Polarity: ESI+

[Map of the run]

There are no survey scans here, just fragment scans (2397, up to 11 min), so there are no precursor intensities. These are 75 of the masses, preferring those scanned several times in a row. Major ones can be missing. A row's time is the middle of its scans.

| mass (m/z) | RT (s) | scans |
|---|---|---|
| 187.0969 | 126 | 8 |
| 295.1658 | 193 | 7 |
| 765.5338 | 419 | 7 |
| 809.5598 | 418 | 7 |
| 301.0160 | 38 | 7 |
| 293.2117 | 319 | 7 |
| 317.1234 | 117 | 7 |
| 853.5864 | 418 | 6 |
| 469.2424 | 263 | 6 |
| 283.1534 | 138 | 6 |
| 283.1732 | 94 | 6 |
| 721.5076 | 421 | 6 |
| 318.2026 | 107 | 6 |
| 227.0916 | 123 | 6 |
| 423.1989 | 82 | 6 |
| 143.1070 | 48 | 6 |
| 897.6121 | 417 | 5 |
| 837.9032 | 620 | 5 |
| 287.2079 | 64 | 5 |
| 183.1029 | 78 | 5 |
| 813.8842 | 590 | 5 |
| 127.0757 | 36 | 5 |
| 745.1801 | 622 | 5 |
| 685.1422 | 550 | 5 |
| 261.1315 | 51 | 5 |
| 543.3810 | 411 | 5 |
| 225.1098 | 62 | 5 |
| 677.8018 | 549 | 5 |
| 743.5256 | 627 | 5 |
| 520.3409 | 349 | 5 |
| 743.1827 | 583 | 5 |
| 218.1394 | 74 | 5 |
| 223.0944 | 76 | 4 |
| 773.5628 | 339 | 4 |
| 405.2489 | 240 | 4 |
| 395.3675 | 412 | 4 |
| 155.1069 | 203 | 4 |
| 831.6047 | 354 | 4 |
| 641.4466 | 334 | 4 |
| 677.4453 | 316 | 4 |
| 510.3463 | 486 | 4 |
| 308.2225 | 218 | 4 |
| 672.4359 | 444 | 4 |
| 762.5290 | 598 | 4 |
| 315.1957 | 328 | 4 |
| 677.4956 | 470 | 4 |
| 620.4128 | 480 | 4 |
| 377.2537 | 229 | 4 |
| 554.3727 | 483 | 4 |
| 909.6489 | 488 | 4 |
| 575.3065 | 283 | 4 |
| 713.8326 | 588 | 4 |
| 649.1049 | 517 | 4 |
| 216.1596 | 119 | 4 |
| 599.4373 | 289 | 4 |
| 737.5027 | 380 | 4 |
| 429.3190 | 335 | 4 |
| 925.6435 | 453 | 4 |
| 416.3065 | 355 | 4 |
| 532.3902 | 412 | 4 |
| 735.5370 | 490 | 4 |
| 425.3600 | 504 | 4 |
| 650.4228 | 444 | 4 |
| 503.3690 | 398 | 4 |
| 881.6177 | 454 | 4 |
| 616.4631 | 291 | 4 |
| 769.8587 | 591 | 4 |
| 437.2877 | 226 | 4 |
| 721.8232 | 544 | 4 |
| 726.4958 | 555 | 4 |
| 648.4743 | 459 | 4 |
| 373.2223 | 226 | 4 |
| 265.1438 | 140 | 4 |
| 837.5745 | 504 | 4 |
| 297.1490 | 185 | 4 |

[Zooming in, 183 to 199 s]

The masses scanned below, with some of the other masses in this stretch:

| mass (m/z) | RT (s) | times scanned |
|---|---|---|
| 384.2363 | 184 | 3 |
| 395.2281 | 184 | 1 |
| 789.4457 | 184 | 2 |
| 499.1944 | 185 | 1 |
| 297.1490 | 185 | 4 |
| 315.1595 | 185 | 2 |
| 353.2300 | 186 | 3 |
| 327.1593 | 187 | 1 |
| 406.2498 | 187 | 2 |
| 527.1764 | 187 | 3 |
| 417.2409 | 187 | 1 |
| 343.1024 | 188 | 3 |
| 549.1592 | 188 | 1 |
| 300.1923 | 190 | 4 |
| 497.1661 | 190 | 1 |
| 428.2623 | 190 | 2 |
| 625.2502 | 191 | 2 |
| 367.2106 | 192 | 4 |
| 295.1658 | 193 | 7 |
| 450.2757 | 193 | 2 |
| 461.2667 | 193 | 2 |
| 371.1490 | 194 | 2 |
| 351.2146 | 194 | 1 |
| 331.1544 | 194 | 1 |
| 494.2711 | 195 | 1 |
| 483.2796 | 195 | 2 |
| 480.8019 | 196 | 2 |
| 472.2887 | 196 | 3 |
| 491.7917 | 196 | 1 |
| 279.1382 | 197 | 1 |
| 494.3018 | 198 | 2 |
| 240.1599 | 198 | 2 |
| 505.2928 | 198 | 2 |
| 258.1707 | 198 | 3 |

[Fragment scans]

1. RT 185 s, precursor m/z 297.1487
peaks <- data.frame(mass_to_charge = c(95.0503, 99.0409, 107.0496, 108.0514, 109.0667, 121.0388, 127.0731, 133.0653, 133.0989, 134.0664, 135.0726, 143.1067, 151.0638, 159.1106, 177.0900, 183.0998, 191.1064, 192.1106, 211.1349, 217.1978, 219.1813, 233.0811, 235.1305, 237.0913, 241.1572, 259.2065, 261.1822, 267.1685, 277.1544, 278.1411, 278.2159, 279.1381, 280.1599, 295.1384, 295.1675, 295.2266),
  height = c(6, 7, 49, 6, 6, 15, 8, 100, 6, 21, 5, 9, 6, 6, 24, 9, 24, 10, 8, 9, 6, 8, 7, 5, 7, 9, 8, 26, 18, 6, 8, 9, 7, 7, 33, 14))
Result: The ion is C19H21O3+.
Peaks: 107.0496 = C7H7O+; 133.0653 = C9H9O+; 143.1067 = C8H15O2+; 177.0900 = C11H13O2+; 191.1064 = C12H15O2+; 237.0913 = C16H13O2+ (C3H8O lost); 241.1572 = C17H21O+ (C2O2 lost); 279.1381 = C19H19O2+ (H2O lost)

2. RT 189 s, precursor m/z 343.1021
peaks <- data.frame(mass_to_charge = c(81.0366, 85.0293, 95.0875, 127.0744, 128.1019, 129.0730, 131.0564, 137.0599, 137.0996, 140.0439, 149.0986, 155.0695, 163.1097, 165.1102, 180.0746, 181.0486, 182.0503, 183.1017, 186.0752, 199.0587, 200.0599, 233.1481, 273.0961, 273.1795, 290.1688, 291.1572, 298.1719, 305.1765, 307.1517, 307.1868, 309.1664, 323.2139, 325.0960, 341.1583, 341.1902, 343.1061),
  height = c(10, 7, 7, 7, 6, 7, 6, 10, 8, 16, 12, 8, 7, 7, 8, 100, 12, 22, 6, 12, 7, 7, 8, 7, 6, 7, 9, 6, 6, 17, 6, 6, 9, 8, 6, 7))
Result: The ion is C15H19O9+.
Peaks: 127.0744 = C7H11O2+; 137.0599 = C8H9O2+; 155.0695 = C8H11O3+; 181.0486 = C9H9O4+; 183.1017 = C10H15O3+; 273.0961 = C12H17O7+ (C3H2O2 lost)

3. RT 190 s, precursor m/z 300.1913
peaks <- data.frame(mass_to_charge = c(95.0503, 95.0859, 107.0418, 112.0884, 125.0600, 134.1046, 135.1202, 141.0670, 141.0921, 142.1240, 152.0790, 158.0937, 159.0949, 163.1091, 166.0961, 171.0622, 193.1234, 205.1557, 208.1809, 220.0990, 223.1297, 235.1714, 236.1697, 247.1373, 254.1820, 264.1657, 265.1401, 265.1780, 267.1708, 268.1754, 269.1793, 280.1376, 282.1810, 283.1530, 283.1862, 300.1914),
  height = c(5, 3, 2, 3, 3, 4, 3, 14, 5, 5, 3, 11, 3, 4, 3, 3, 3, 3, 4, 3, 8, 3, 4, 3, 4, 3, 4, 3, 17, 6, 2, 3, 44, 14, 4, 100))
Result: Best ion formula, uncertain: C14H26N3O4+. This scan alone may not settle the call.

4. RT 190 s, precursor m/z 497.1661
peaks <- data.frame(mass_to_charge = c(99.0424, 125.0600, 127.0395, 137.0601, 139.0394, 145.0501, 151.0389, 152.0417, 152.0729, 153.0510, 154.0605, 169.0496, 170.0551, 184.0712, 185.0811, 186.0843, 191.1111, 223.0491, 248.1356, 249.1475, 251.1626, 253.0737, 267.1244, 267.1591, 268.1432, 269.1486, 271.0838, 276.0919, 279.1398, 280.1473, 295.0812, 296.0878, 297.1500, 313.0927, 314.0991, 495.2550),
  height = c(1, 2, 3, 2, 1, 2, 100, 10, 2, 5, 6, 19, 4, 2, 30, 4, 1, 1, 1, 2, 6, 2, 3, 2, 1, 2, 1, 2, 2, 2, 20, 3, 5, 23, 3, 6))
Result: Tentatively COc1cc(C(=O)OCC2OC(Oc3cc(OC)c(OC)c(OC)c3)C(O)C(O)C2O)ccc1O or a related isomer (C23H28O12, [M+H]+).
Peaks: 151.0389 = C8H7O3+; 169.0496 = C8H9O4+; 185.0811 = C9H13O4+; 251.1626 = C15H23O3+; 295.0812 = C14H15O7+; 313.0927 = C14H17O8+

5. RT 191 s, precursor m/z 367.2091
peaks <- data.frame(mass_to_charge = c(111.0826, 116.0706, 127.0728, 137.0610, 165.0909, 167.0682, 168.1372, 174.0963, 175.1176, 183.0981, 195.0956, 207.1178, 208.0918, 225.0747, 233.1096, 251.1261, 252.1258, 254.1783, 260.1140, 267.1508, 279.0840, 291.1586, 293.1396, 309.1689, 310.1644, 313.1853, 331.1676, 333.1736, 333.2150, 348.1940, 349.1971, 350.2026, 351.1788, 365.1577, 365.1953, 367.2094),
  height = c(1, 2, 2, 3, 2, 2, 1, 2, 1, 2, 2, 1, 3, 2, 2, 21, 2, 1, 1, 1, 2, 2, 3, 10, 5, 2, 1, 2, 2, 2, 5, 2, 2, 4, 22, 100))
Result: Best ion formula, uncertain: C18H32NaO6+.

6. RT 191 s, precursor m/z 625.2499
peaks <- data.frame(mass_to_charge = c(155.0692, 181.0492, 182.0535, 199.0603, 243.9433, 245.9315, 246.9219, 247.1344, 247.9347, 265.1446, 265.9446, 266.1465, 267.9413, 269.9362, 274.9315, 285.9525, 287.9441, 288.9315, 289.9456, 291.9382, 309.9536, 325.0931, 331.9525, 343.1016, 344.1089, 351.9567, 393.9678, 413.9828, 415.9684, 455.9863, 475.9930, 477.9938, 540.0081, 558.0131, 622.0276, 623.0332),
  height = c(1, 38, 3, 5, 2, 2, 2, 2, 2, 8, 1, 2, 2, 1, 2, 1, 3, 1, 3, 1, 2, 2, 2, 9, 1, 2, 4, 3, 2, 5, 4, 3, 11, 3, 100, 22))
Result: Best ion formula, uncertain: C30H41O14+. Some main peaks are unassigned, so the spectrum may be mixed.

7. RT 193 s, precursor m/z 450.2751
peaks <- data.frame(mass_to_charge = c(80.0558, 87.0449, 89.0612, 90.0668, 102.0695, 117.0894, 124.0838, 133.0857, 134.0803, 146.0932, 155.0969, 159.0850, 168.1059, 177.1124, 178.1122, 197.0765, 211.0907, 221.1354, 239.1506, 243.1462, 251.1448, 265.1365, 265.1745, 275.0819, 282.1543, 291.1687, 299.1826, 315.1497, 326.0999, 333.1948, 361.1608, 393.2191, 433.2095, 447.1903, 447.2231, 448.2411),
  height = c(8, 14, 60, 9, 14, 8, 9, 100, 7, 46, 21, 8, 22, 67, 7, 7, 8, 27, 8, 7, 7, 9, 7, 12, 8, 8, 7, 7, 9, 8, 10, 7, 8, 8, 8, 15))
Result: Best ion formula, uncertain: C27H36N3O3+.

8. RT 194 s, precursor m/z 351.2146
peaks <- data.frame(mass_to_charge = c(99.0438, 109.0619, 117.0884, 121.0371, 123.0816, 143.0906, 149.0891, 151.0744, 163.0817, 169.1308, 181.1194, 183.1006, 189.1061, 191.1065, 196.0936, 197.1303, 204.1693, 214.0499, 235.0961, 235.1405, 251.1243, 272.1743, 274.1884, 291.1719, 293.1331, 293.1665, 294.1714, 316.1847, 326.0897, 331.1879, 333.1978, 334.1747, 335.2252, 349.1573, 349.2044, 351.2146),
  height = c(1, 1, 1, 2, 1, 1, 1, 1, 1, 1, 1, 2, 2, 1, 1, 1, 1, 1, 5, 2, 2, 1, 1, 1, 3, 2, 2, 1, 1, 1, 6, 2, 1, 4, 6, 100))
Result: Best ion formula, uncertain: C20H31O5+. This scan alone may not settle the call.

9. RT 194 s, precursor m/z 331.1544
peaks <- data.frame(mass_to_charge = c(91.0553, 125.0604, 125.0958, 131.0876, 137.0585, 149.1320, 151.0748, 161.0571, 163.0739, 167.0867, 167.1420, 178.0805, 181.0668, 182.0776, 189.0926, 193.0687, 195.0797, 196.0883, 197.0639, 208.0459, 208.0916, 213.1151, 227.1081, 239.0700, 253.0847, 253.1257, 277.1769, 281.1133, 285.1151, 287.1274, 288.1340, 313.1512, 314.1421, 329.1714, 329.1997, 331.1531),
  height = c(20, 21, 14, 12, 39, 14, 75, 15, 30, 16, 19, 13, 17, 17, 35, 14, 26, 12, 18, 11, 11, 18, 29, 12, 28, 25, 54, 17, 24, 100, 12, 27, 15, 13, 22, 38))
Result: The ion is C19H23O5+.

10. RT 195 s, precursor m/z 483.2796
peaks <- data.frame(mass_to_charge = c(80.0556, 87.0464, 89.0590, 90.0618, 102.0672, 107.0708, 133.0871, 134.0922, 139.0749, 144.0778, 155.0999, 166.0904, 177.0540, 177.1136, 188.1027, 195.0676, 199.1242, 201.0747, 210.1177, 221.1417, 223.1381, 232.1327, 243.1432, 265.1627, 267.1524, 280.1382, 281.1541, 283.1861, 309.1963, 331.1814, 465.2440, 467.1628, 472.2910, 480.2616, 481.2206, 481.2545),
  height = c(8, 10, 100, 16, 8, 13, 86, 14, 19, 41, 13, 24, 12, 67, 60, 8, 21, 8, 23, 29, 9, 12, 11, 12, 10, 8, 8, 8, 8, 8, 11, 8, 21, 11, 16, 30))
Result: Small ions: 107.0708 C4H11O3+, 89.0590 C4H9O2+. Often a marker: 89.0590 (polyethylene glycol unit); isomers are possible. No formula scored well. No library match.

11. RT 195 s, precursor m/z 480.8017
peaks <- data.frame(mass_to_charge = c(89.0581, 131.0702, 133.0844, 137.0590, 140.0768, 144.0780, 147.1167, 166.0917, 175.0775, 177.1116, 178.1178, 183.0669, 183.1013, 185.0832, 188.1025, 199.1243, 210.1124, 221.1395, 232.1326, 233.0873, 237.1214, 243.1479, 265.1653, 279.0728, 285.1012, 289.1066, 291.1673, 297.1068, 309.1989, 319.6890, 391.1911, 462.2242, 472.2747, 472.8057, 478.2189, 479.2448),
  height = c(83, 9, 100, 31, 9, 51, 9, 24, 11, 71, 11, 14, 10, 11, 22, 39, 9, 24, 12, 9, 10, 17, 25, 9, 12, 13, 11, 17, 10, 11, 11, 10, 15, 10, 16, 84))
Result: Small ions: 147.1167 C11H15+, 131.0702 C6H11O3+. No formula scored well. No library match.

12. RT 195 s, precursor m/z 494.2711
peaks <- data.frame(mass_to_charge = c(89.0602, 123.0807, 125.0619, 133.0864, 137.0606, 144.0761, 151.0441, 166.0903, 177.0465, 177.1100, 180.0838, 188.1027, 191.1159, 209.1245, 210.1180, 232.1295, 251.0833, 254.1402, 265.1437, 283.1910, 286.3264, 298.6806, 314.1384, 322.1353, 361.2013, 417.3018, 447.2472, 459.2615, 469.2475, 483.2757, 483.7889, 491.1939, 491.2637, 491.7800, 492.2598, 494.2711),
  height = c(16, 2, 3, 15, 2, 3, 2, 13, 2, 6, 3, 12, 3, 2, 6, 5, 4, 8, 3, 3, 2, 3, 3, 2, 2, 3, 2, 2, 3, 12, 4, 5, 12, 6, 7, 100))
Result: Best ion formula, uncertain: C24H41NNaO8+. This ion alone may not settle the call.

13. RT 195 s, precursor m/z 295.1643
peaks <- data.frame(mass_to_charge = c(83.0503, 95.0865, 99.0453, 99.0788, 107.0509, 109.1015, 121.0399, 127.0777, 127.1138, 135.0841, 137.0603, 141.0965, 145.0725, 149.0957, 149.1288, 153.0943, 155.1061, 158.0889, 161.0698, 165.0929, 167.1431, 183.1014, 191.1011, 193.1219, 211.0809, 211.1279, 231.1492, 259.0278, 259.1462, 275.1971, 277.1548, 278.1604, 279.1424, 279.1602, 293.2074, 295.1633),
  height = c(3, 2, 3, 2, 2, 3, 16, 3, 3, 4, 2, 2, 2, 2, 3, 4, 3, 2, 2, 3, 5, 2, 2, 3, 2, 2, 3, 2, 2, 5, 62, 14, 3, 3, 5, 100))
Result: Reads as metal adduct ion.

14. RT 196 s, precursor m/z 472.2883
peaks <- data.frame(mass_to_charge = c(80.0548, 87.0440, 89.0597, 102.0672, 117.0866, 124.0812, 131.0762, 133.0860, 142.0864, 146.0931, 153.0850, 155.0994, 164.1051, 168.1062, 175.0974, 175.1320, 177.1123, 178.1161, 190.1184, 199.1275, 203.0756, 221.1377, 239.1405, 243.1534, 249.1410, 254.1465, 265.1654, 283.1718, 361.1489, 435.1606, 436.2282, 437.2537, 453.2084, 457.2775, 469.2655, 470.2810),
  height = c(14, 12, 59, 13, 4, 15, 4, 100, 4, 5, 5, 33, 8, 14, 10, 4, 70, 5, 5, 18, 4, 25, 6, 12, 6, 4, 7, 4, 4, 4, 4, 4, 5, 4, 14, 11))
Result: Best ion formula, uncertain: C24H42NO8+. This scan alone may not settle the call.
Peaks: 87.0440 = C4H7O2+; 89.0597 = C4H9O2+; 133.0860 = C6H13O3+; 177.1123 = C8H17O4+; 221.1377 = C10H21O5+

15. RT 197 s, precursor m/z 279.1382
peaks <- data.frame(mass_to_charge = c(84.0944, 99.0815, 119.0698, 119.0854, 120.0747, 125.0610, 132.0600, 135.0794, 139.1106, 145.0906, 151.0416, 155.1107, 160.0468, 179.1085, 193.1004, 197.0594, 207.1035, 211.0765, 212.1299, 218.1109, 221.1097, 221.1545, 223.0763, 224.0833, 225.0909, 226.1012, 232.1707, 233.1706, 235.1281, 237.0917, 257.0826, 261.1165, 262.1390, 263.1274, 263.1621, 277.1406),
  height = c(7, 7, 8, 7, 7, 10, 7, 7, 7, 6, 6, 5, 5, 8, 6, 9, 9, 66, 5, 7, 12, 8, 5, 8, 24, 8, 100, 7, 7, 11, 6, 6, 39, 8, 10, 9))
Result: Precursor loses C3H6 to 237.0917. Small ions: 119.0854 C9H11+, 119.0698 C5H11O3+. No formula scored well. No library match.

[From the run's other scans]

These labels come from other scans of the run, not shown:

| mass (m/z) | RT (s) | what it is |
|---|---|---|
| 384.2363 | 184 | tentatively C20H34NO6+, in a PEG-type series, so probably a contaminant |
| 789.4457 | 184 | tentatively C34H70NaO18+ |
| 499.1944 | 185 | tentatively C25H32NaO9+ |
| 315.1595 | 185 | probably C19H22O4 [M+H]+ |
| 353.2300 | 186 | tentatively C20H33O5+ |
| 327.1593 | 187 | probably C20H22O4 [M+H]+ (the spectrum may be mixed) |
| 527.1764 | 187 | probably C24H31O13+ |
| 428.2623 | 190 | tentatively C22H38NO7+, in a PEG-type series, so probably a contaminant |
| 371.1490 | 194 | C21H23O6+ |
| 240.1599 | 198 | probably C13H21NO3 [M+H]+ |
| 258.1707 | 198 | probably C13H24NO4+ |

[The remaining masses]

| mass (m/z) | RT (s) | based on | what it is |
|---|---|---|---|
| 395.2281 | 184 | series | likely an ethoxylated polymer, in a series with steps of C2H4O |
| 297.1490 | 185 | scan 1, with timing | probably [M+H-H2O]+ of the molecule that gives 315.1595 (C19H22O4) |
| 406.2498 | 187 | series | likely an ethoxylated polymer, in a series with steps of C2H4O |
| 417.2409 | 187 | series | likely an ethoxylated polymer, in a series with steps of C2H4O |
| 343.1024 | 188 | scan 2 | C15H19O9+ |
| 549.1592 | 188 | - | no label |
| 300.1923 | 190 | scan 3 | tentatively C14H26N3O4+ |
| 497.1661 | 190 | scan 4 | tentatively COc1cc(C(=O)OCC2OC(Oc3cc(OC)c(OC)c(OC)c3)C(O)C(O)C2O)ccc1O or an isomer, C23H28O12 [M+H]+ |
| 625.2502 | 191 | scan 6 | tentatively C30H41O14+ (the spectrum may be mixed) |
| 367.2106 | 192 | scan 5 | tentatively C18H32NaO6+ |
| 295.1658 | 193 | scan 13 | probably a metal adduct ion |
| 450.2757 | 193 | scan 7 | tentatively C27H36N3O3+ |
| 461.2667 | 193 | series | likely an ethoxylated polymer, in a series with steps of C2H4O |
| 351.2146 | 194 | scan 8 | tentatively C20H31O5+ |
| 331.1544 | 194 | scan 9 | probably C19H23O5+ |
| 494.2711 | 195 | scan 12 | tentatively C24H41NNaO8+ |
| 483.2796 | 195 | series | likely an ethoxylated polymer, in a series with steps of C2H4O |
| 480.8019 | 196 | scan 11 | no label |
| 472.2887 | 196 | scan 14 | tentatively C24H42NO8+, in a PEG-type series, so probably a contaminant |
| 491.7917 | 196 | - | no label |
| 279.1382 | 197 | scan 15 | no label |
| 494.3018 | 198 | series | likely an ethoxylated polymer, in a series with steps of C2H4O |
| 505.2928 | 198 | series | likely an ethoxylated polymer, in a series with steps of C2H4O |

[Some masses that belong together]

- At 185 s, 2 masses probably come from one molecule, C19H22O4: 315.1595 [M+H]+ and 297.1490 [M+H-H2O]+.